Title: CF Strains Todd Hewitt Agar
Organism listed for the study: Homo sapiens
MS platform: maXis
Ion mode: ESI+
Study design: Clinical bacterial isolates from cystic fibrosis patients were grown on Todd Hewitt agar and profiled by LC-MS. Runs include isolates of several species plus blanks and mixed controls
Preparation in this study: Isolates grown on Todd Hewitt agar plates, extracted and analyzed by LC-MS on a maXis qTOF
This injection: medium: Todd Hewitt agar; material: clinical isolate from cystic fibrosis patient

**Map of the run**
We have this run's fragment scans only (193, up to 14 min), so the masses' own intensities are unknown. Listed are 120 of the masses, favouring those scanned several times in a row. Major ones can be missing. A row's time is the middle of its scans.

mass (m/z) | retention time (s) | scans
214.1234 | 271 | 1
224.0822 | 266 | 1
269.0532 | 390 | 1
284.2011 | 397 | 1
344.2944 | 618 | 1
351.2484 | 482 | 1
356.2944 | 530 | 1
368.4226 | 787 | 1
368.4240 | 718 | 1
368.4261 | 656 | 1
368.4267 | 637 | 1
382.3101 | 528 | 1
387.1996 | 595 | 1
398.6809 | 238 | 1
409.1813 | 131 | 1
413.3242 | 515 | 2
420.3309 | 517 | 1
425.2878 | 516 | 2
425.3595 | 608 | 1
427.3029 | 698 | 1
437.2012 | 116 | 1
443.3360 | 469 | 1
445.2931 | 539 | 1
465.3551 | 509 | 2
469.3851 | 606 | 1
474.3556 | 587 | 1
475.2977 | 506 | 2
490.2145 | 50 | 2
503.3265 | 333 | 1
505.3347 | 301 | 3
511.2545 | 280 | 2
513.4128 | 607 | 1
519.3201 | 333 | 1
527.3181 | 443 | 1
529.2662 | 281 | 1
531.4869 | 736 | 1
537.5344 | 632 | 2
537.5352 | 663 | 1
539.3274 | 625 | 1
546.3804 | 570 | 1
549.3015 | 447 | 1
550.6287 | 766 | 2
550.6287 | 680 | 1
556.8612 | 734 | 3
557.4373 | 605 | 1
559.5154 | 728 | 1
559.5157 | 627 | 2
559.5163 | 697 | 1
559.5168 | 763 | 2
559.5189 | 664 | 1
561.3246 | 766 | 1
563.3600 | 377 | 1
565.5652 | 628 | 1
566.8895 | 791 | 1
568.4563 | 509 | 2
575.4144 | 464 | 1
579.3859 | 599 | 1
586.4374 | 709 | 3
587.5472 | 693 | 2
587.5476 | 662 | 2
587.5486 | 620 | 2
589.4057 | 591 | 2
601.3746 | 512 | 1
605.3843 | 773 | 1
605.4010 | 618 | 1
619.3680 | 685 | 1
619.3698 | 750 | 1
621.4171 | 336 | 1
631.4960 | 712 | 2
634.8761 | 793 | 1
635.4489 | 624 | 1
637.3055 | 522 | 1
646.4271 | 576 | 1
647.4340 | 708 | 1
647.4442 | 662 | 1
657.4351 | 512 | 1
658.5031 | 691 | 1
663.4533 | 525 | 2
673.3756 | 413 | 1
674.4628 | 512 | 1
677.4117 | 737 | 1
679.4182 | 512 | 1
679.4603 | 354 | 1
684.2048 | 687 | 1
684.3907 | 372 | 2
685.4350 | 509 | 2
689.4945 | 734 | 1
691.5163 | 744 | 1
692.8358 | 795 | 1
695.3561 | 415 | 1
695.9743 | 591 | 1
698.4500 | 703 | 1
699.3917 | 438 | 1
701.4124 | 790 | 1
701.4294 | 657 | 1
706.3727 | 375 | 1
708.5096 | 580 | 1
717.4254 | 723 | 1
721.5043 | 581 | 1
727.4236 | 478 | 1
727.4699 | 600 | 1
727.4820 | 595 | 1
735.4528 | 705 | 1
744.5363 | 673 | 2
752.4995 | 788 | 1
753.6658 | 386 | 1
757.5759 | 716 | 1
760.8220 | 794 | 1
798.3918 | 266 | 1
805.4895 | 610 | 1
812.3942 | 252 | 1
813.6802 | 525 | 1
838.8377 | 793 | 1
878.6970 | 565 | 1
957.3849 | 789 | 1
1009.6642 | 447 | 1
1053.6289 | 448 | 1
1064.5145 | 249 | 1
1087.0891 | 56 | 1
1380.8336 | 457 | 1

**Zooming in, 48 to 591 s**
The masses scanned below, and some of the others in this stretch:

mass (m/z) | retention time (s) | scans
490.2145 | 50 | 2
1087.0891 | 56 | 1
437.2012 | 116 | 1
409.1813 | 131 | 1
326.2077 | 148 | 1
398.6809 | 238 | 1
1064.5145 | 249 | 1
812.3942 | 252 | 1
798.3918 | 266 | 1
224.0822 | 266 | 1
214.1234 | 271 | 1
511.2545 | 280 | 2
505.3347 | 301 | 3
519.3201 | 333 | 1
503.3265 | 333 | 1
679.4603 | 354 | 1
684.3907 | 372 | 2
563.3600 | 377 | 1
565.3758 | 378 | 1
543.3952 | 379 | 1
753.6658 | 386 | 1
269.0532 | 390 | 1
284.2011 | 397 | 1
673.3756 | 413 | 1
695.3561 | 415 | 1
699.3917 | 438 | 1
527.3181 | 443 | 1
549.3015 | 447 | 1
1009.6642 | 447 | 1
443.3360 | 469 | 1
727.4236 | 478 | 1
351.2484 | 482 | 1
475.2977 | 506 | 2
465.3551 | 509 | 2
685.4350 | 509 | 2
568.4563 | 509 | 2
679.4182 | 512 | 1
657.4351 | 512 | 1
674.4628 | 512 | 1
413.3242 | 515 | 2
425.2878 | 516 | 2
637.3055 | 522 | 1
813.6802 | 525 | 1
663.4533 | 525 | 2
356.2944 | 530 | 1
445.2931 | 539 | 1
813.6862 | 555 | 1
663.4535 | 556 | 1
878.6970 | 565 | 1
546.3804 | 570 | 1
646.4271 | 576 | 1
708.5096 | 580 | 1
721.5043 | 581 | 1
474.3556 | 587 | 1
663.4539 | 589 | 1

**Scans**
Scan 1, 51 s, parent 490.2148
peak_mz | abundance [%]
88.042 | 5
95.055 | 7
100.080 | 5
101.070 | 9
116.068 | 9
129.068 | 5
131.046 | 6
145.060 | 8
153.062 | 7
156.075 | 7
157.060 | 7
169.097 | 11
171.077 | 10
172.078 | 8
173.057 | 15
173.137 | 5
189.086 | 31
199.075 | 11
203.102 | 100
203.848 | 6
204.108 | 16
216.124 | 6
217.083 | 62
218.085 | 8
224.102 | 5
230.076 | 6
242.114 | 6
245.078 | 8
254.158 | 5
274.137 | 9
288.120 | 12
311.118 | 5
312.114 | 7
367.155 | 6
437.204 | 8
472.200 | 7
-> Best ion formula, uncertain: C19H32N5O10+. Confidence 0.64.
Fragment ions:
  472.200 C19H30N5O9+
  312.114 C8H18N5O8+
  311.118 C9H19N4O8+
  254.158 C10H24NO6+
  230.076 C8H12N3O5+
  224.102 C10H14N3O3+
  203.102 C8H15N2O4+
  199.075 C13H11O2+
  189.086 C7H13N2O4+
  171.077 C7H11N2O3+
  169.097 C8H13N2O2+
  157.060 C6H9N2O3+
  156.075 C6H10N3O2+
  145.060 C5H9N2O3+
  131.046 C4H7N2O3+
  129.068 C10H9+
  101.070 C4H9N2O+
Ranked candidates for C19H31N5O10 [M+H]+:
  CC(NC(=O)C1CC(O)CN1C(=O)C(C)NC(=O)C(CO)NC(=O)CCC(N)C(=O)O)C(=O)O (in silico): 0.11
  something else: 0.89

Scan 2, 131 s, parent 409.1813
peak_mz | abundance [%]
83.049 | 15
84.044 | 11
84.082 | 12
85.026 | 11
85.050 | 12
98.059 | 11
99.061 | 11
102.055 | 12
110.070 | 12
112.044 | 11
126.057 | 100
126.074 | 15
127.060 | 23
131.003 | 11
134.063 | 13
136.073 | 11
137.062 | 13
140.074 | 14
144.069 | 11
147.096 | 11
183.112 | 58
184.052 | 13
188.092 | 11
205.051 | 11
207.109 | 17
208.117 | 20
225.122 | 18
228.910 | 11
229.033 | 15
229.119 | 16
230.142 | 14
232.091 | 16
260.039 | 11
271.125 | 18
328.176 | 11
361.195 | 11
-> Neutral losses: C6H12O6 to 229.119. Low-mass fragments fit 102.055 C4H8NO2+, 84.044 C4H6NO+. No confident formula. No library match.

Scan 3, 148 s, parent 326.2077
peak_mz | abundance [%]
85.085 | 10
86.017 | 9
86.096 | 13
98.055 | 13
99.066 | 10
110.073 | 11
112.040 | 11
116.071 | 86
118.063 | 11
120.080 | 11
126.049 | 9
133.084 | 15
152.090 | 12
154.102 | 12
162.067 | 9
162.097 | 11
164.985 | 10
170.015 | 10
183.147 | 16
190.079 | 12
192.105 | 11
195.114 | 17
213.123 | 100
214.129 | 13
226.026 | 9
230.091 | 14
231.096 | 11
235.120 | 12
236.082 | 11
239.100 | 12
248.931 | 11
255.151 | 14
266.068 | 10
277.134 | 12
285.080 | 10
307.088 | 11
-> Best ion formula, uncertain: C16H28N3O4+. Confidence 0.58.
Fragment ions:
  213.123 C10H17N2O3+
  183.147 C10H19N2O+
  120.080 C8H10N+
  116.071 C5H10NO2+
  112.040 C5H6NO2+
  86.096 C5H12N+
Ranked candidates for C16H27N3O4 [M+H]+:
  Ile-Pro-Pro, CCC(C)C(N)C(=O)N1CCCC1C(=O)N1CCCC1C(=O)O: 0.33
  Leu-Pro-Pro, CC(C)CC(N)C(=O)N1CCCC1C(=O)N1CCCC1C(=O)O: 0.13
  something else: 0.54

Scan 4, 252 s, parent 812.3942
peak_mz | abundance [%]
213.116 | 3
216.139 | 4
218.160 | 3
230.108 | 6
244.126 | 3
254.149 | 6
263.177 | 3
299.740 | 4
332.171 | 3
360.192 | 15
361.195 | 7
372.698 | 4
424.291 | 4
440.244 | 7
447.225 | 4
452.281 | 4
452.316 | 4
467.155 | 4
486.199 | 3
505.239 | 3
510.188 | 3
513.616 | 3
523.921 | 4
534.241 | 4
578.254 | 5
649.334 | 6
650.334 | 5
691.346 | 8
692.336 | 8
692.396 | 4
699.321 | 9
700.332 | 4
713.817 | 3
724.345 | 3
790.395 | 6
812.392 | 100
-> Best ion formula, uncertain: C41H55N7NaO9+. Another ion of the same compound would help confirm this. Confidence 0.66.
Fragment ions:
  812.392 C41H55N7NaO9+ precursor
  216.139 C14H18NO+

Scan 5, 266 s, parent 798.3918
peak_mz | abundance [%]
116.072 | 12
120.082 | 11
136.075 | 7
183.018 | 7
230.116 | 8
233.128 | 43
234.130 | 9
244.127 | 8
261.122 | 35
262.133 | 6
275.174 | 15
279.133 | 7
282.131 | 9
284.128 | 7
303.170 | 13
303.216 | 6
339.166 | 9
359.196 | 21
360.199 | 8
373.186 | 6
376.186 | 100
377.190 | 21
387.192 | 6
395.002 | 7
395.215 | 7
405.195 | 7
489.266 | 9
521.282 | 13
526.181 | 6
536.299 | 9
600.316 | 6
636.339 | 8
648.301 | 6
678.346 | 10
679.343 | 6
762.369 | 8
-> Ion C40H56N5O12+, likely [M+H]+ of C40H55N5O12; structure open. Confidence 0.80.
Fragment ions:
  762.369 C40H52N5O10+
  526.181 C26H28N3O9+
  303.170 C17H23N2O3+
  284.128 C17H18NO3+
  279.133 C14H19N2O4+
  275.174 C16H23N2O2+
  262.133 C17H16N3+
  261.122 C14H17N2O3+
  244.127 C10H18N3O4+
  233.128 C13H17N2O2+
  230.116 C14H16NO2+
  136.075 C8H10NO+
Ranked candidates for C40H55N5O12 [M+H]+:
  CC(C)CC(NC(=O)C(Cc1ccccc1)NCC(=O)C(O)C(O)C(O)CO)C(=O)N1CCCC1C(=O)NC(Cc1ccc(O)cc1)C(=O)N1CCCC1C(=O)O (in silico): 0.11
  something else: 0.89

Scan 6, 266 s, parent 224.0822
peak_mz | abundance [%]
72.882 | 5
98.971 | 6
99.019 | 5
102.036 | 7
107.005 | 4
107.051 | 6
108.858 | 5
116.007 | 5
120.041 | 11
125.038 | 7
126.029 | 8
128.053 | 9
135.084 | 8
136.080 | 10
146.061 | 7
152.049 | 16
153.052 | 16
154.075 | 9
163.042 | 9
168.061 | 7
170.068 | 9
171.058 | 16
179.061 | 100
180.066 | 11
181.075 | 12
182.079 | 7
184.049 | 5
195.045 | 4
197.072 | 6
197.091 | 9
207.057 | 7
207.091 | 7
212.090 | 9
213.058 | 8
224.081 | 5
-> Tentatively phenazine-1-carboxamide, NC(=O)c1cccc2nc3ccccc3nc12 or a related isomer (C13H9N3O, [M+H]+). Confidence 0.58.
Fragment ions:
  224.081 C13H10N3O+ precursor
  184.049 C10H6N3O+
  181.075 C12H9N2+
  179.061 C12H7N2+
  152.049 C11H6N+
  146.061 C9H8NO+
Ranked candidates for C13H9N3O [M+H]+:
  phenazine-1-carboxamide, NC(=O)c1cccc2nc3ccccc3nc12: 0.43
  something else: 0.57

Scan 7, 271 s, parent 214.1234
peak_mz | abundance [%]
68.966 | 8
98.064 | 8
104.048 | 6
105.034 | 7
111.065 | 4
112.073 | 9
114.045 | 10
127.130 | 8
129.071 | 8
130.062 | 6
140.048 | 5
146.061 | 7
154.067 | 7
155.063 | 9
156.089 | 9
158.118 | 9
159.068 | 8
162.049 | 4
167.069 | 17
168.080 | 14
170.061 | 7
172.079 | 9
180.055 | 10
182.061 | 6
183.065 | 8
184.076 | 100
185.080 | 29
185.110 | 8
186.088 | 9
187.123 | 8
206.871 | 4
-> Neutral losses: C2H6O to 168.080. Formula candidates: C14H16NO+ 0.65. The first would be C14H15NO as [M+H]+. Assuming C14H16NO+: peaks explained: 184.076 C12H10NO+, 168.080 C12H10N+, 146.061 C9H8NO+, 140.048 C10H6N+, 105.034 C7H5O+, 104.048 C7H6N+. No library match.

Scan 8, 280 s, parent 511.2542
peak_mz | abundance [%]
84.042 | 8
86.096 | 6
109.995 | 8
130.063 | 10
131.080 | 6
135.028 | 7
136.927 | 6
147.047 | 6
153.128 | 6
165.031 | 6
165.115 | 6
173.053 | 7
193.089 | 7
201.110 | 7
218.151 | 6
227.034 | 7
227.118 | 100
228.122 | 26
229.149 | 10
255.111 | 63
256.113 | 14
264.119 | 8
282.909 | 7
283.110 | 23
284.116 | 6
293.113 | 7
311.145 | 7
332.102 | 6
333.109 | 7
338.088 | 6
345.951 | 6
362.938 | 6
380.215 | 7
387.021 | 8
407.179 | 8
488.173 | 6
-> Ion C27H35N4O6+, likely [M+H]+ of C27H34N4O6; structure open. A better scan would help confirm this. Confidence 0.89.
Fragment ions:
  380.215 C19H30N3O5+
  293.113 C14H17N2O5+
  264.119 C9H18N3O6+
  255.111 C15H15N2O2+
  227.118 C14H15N2O+
  153.128 C10H17O+
  131.080 C5H11N2O2+
  130.063 C9H8N+
  86.096 C5H12N+

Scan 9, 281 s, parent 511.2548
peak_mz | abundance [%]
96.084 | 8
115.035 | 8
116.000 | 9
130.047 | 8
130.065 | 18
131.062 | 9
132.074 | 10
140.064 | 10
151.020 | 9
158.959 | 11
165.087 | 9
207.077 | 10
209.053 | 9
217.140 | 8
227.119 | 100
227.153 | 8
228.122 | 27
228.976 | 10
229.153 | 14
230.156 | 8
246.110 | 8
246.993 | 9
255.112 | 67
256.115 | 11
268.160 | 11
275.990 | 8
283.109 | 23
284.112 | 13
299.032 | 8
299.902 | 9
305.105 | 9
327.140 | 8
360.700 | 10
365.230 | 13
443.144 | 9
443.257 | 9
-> Ion C27H35N4O6+, likely [M+H]+ of C27H34N4O6; structure open. A better scan would help confirm this. Confidence 0.90.
Fragment ions:
  284.112 C13H18NO6+
  283.109 C16H15N2O3+
  255.112 C15H15N2O2+
  229.153 C11H21N2O3+
  227.153 C15H19N2+
  227.119 C14H15N2O+
  209.053 C9H9N2O4+
  207.077 C10H11N2O3+
  165.087 C5H13N2O4+
  130.065 C9H8N+

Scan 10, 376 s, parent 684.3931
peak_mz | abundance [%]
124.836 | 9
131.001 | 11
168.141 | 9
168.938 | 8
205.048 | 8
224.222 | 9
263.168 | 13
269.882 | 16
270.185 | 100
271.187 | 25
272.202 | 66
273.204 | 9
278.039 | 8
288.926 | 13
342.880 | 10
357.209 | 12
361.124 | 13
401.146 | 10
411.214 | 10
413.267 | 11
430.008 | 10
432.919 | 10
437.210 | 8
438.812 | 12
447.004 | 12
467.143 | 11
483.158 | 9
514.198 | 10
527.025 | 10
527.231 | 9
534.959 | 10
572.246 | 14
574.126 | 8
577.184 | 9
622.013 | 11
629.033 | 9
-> Formula candidates: C35H58NO12+ 0.20. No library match.

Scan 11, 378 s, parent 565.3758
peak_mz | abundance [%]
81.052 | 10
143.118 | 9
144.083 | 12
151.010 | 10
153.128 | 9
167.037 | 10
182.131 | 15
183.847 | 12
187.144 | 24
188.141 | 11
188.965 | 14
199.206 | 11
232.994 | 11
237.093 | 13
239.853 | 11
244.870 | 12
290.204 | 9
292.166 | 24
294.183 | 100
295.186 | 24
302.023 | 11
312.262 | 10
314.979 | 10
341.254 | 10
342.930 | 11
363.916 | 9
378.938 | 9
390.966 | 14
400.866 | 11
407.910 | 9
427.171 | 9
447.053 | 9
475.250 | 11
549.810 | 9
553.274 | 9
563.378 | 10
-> Best ion formula, uncertain: C36H50N2NaO2+. Another ion of the same compound would help confirm this.

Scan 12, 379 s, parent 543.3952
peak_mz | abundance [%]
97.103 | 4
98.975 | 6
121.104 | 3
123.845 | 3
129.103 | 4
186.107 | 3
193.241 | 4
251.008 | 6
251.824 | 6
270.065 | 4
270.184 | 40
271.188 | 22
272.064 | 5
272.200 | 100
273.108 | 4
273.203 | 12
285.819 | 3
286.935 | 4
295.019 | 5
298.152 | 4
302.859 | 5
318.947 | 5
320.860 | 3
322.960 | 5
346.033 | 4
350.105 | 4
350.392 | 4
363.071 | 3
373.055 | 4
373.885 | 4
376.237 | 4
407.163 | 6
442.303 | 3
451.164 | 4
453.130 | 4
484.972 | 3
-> Best ion formula, uncertain: C36H51N2O2+. A better scan would help confirm this. Confidence 0.81.
Fragment ions:
  272.200 C18H26NO+
  270.184 C18H24NO+

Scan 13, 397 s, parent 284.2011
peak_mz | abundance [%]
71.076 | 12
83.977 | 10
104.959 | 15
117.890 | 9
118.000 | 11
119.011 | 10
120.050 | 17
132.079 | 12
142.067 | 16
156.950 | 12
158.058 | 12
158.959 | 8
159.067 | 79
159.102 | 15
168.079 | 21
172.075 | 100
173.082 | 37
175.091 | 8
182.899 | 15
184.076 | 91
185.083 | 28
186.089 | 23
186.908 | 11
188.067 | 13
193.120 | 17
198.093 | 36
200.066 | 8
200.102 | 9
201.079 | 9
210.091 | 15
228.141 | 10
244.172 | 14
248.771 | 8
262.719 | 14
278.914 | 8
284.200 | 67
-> Formula candidates: C19H26NO+ 0.90. The first would be C19H25NO as [M+H]+. Assuming C19H26NO+: peaks explained: 186.089 C12H12NO+, 184.076 C12H10NO+, 172.075 C11H10NO+, 168.079 C12H10N+. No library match.

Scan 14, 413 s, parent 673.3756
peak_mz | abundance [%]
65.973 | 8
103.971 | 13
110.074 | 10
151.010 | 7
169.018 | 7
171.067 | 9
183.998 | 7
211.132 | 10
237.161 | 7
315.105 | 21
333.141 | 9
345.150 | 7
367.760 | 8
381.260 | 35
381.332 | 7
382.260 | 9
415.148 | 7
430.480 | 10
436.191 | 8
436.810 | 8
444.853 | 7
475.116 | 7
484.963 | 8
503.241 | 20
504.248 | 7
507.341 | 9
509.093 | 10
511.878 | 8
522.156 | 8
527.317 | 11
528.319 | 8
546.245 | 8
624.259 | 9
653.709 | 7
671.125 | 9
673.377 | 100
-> Best ion formula, uncertain: C32H58NaO13+.

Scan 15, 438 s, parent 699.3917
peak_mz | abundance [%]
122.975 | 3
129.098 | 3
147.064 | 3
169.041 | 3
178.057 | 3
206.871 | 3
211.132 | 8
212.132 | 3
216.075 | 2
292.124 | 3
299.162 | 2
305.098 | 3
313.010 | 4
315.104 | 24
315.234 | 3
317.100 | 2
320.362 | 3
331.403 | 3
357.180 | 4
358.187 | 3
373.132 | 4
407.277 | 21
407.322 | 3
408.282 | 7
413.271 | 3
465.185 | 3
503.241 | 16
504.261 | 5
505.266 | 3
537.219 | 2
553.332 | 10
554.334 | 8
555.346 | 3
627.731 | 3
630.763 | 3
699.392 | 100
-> Ion C34H60NaO13+, likely [M+Na]+ of C34H60O13; structure open. A better scan would help confirm this. Confidence 0.91.
Fragment ions:
  699.392 C34H60NaO13+ precursor
  555.346 C28H52NaO9+
  553.332 C28H50NaO9+
  505.266 C24H41O11+
  503.241 C22H40NaO11+
  413.271 C19H41O9+
  373.132 C13H25O12+
  147.064 C6H11O4+
Ranked candidates for C34H60O13 [M+Na]+:
  CCCCCCCC=CC(CC(=O)O)OC(=O)CC(CCCCCCC)OC1OC(C)C(O)C(O)C1OC1OC(C)C(O)C(O)C1O (in silico): 0.11
  something else: 0.89

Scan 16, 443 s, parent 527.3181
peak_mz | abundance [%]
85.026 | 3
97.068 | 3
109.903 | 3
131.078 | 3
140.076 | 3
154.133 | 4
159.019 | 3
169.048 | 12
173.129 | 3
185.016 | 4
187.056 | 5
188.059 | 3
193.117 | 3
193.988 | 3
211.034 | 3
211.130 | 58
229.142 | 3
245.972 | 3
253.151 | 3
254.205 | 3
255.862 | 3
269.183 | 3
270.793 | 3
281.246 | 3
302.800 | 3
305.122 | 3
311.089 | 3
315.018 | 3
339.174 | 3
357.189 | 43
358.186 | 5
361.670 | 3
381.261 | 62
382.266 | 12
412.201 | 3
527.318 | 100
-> Likely Rha-C10-C10, CCCCCCCC(CC(=O)O)OC(=O)CC(CCCCCCC)OC1OC(C)C(O)C(O)C1O or a close isomer (C26H48O9, [M+Na]+). Confidence 0.78.
Fragment ions:
  527.318 C26H48NaO9+ precursor
  381.261 C20H38NaO5+
  339.174 C16H28NaO6+
  305.122 C13H21O8+
  229.142 C12H21O4+
  211.130 C10H20NaO3+
  187.056 C6H12NaO5+
  85.026 C2H6NaO2+

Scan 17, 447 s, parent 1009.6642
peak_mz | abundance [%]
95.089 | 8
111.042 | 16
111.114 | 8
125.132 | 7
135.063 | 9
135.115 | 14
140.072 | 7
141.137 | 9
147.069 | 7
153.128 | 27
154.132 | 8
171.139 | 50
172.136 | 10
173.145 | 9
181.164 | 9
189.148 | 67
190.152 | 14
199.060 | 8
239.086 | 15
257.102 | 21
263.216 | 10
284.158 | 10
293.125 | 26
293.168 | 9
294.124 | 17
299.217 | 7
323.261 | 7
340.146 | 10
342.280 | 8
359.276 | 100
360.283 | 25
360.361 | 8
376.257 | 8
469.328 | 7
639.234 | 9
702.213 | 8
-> Best ion formula, uncertain: C52H97O18+. A better scan would help confirm this. Confidence 0.70.
Fragment ions:
  469.328 C30H45O4+
  359.276 C20H39O5+
  293.125 C12H21O8+
  257.102 C12H17O6+
  239.086 C19H11+
  199.060 C9H11O5+
  189.148 C10H21O3+
  153.128 C10H17O+
  135.115 C10H15+
  135.063 C5H11O4+
  125.132 C9H17+

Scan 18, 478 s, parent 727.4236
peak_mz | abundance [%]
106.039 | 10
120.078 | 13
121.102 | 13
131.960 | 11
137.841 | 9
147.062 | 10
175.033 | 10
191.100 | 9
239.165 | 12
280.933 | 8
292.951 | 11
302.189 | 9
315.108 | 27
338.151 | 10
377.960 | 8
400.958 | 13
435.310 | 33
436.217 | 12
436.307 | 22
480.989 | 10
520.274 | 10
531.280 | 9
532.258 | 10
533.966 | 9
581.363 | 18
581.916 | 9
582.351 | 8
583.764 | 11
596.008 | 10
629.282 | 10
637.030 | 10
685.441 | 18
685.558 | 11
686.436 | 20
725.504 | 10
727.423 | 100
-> Best ion formula, uncertain: C36H64NaO13+. A better scan would help confirm this.

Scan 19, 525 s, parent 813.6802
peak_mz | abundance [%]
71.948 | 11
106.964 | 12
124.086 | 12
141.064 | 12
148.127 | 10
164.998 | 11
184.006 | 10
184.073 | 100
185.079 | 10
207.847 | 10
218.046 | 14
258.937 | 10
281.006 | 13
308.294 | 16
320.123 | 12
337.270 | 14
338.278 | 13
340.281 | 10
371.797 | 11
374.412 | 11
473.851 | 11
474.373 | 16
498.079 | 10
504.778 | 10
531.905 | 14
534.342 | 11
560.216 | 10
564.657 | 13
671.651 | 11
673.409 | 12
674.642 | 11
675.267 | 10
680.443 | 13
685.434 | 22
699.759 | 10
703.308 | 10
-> sphingomyelin; SM 42:2;O2; C47H93N2O6P; [M+H]+. Only the total of carbons and double bonds is known.
Fragment ions:
  674.642 C44H84NO3+
  340.281 C20H38NO3+
  338.278 C17H41NO3P+
  320.123 C13H23NO6P+
  308.294 C20H38NO+
  184.073 C5H15NO4P+

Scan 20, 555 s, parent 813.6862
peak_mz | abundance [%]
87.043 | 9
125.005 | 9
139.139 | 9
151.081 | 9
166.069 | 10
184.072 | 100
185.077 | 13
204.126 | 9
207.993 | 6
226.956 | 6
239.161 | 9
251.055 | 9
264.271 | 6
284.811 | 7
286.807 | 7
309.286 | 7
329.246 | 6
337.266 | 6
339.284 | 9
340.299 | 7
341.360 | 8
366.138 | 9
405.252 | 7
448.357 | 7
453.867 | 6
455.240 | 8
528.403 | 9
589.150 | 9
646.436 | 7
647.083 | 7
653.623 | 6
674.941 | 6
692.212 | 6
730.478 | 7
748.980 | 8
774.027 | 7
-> Lipid: SM 42:2;O2 (C47H93N2O6P, [M+H]+).
Fragment ions:
  653.623 C45H81O2+
  448.357 C24H51NO4P+
  340.299 C24H38N+
  329.246 C22H33O2+
  184.072 C5H15NO4P+
  87.043 C4H7O2+

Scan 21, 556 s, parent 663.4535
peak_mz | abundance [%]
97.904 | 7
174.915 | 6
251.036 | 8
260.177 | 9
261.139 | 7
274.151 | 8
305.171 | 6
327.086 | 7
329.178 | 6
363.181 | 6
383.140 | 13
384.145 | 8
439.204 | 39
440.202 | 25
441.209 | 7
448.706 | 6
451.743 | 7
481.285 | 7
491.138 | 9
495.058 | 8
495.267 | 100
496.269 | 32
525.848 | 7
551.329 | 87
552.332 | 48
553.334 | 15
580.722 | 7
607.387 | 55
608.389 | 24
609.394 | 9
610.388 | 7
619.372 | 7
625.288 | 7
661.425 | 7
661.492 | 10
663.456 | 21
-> Level 3: C42H63O4P | [M+H]+ | Tris(2,4-di-tert-butylphenyl)phosphate or isomer | CC(C)(C)c1ccc(OP(=O)(Oc2ccc(C(C)(C)C)cc2C(C)(C)C)Oc2ccc(C(C)(C)C)cc2C(C)(C)C)c(C(C)(C)C)c1.
Fragment ions:
  663.456 C42H64O4P+ precursor
  607.387 C38H56O4P+
  551.329 C34H48O4P+
  495.267 C30H40O4P+
  439.204 C26H32O4P+
  383.140 C22H24O4P+

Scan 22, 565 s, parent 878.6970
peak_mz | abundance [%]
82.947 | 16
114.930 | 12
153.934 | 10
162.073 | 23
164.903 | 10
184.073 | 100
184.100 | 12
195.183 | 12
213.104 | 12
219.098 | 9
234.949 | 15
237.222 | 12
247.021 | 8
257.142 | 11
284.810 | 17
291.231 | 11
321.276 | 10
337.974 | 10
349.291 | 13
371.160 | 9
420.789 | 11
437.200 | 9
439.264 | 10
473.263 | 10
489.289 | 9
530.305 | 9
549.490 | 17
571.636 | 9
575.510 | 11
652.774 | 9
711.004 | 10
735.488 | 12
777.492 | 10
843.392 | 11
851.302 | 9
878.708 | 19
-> Level 3: PC O-44:5 | C52H96NO7P | [M+H]+.
Fragment ions:
  321.276 C21H37O2+
  291.231 C19H31O2+
  237.222 C16H29O+
  184.073 C5H15NO4P+

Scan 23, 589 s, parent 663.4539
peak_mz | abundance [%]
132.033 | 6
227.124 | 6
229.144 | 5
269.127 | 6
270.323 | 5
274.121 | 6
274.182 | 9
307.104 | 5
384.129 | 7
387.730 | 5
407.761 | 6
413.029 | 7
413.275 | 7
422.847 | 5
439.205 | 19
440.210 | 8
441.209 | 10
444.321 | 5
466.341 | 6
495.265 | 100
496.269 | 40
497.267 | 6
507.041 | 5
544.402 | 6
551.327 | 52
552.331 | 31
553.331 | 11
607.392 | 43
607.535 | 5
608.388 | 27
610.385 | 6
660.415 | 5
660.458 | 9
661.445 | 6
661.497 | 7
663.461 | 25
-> Level 3: C42H63O4P | [M+H]+ | Tris(2,4-di-tert-butylphenyl)phosphate or isomer | C(C)(C)(C)c1ccc(OP(=O)(Oc2ccc(C(C)(C)C)cc2C(C)(C)C)Oc2ccc(C(C)(C)C)cc2C(C)(C)C)c(C(C)(C)C)c1.
Fragment ions:
  607.392 C38H56O4P+
  551.327 C34H48O4P+
  495.265 C30H40O4P+
  439.205 C26H32O4P+

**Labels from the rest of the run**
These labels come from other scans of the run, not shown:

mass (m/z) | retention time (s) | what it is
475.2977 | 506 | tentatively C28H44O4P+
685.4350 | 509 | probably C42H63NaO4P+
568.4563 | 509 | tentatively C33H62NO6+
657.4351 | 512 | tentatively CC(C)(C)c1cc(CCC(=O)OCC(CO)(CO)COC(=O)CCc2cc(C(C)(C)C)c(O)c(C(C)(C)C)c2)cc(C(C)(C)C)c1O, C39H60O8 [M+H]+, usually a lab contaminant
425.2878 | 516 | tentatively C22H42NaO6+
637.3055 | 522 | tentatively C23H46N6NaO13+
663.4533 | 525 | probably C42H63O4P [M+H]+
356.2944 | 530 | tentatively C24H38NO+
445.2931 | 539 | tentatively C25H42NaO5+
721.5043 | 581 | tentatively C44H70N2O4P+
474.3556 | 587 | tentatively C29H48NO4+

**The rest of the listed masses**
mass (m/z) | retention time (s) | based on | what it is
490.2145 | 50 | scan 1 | tentatively C19H32N5O10+
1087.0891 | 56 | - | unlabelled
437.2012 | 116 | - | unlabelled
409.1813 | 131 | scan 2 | unlabelled
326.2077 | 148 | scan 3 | tentatively C16H28N3O4+
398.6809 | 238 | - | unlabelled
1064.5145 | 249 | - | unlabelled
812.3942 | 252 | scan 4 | tentatively C41H55N7NaO9+
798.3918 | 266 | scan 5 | probably C40H55N5O12 [M+H]+
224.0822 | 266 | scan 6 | tentatively phenazine-1-carboxamide or an isomer, C13H9N3O [M+H]+
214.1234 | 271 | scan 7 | unlabelled
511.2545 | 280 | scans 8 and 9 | probably C27H34N4O6 [M+H]+
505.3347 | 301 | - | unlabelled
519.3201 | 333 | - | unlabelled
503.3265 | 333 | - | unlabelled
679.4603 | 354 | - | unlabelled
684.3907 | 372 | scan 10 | unlabelled
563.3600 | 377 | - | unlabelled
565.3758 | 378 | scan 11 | tentatively C36H50N2NaO2+
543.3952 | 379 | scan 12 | tentatively C36H51N2O2+
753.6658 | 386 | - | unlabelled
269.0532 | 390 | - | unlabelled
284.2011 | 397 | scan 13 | unlabelled
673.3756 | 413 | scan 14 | tentatively C32H58NaO13+
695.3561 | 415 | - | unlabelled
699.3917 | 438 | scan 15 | probably C34H60O13 [M+Na]+
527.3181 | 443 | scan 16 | likely Rha-C10-C10 or an isomer, C26H48O9 [M+Na]+
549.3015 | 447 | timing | probably [M+2Na-H]+ of the molecule that gives 527.3181 (likely Rha-C10-C10 or an isomer)
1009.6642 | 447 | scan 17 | tentatively C52H97O18+
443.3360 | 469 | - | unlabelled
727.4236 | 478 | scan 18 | tentatively C36H64NaO13+
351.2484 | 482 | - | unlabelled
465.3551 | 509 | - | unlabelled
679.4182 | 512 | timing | probably [M+Na]+ of the molecule that gives 657.4351 (C39H60O8), usually a lab contaminant
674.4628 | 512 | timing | probably [M+NH4]+ of the molecule that gives 657.4351 (C39H60O8), usually a lab contaminant
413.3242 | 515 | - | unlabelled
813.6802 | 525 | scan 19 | SM 42:2;O2, C47H93N2O6P [M+H]+
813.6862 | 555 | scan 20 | SM 42:2;O2, C47H93N2O6P [M+H]+
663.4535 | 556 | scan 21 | tentatively Tris(2,4-di-tert-butylphenyl)phosphate or an isomer, C42H63O4P [M+H]+, usually a lab contaminant
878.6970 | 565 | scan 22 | PC O-44:5, C52H96NO7P [M+H]+
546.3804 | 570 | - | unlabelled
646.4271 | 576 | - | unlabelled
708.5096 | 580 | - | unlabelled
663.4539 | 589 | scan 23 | tentatively Tris(2,4-di-tert-butylphenyl)phosphate or an isomer, C42H63O4P [M+H]+, usually a lab contaminant

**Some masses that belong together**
- At 443 s, 2 masses probably come from one molecule, likely Rha-C10-C10 or an isomer (C26H48O9): 527.3181 [M+Na]+ and 549.3015 [M+2Na-H]+.
- At 512 s, 3 masses probably come from one molecule, tentatively CC(C)(C)c1cc(CCC(=O)OCC(CO)(CO)COC(=O)CCc2cc(C(C)(C)C)c(O)c(C(C)(C)C)c2)cc(C(C)(C)C)c1O (C39H60O8), usually a lab contaminant: 657.4351 [M+H]+, 679.4182 [M+Na]+ and 674.4628 [M+NH4]+.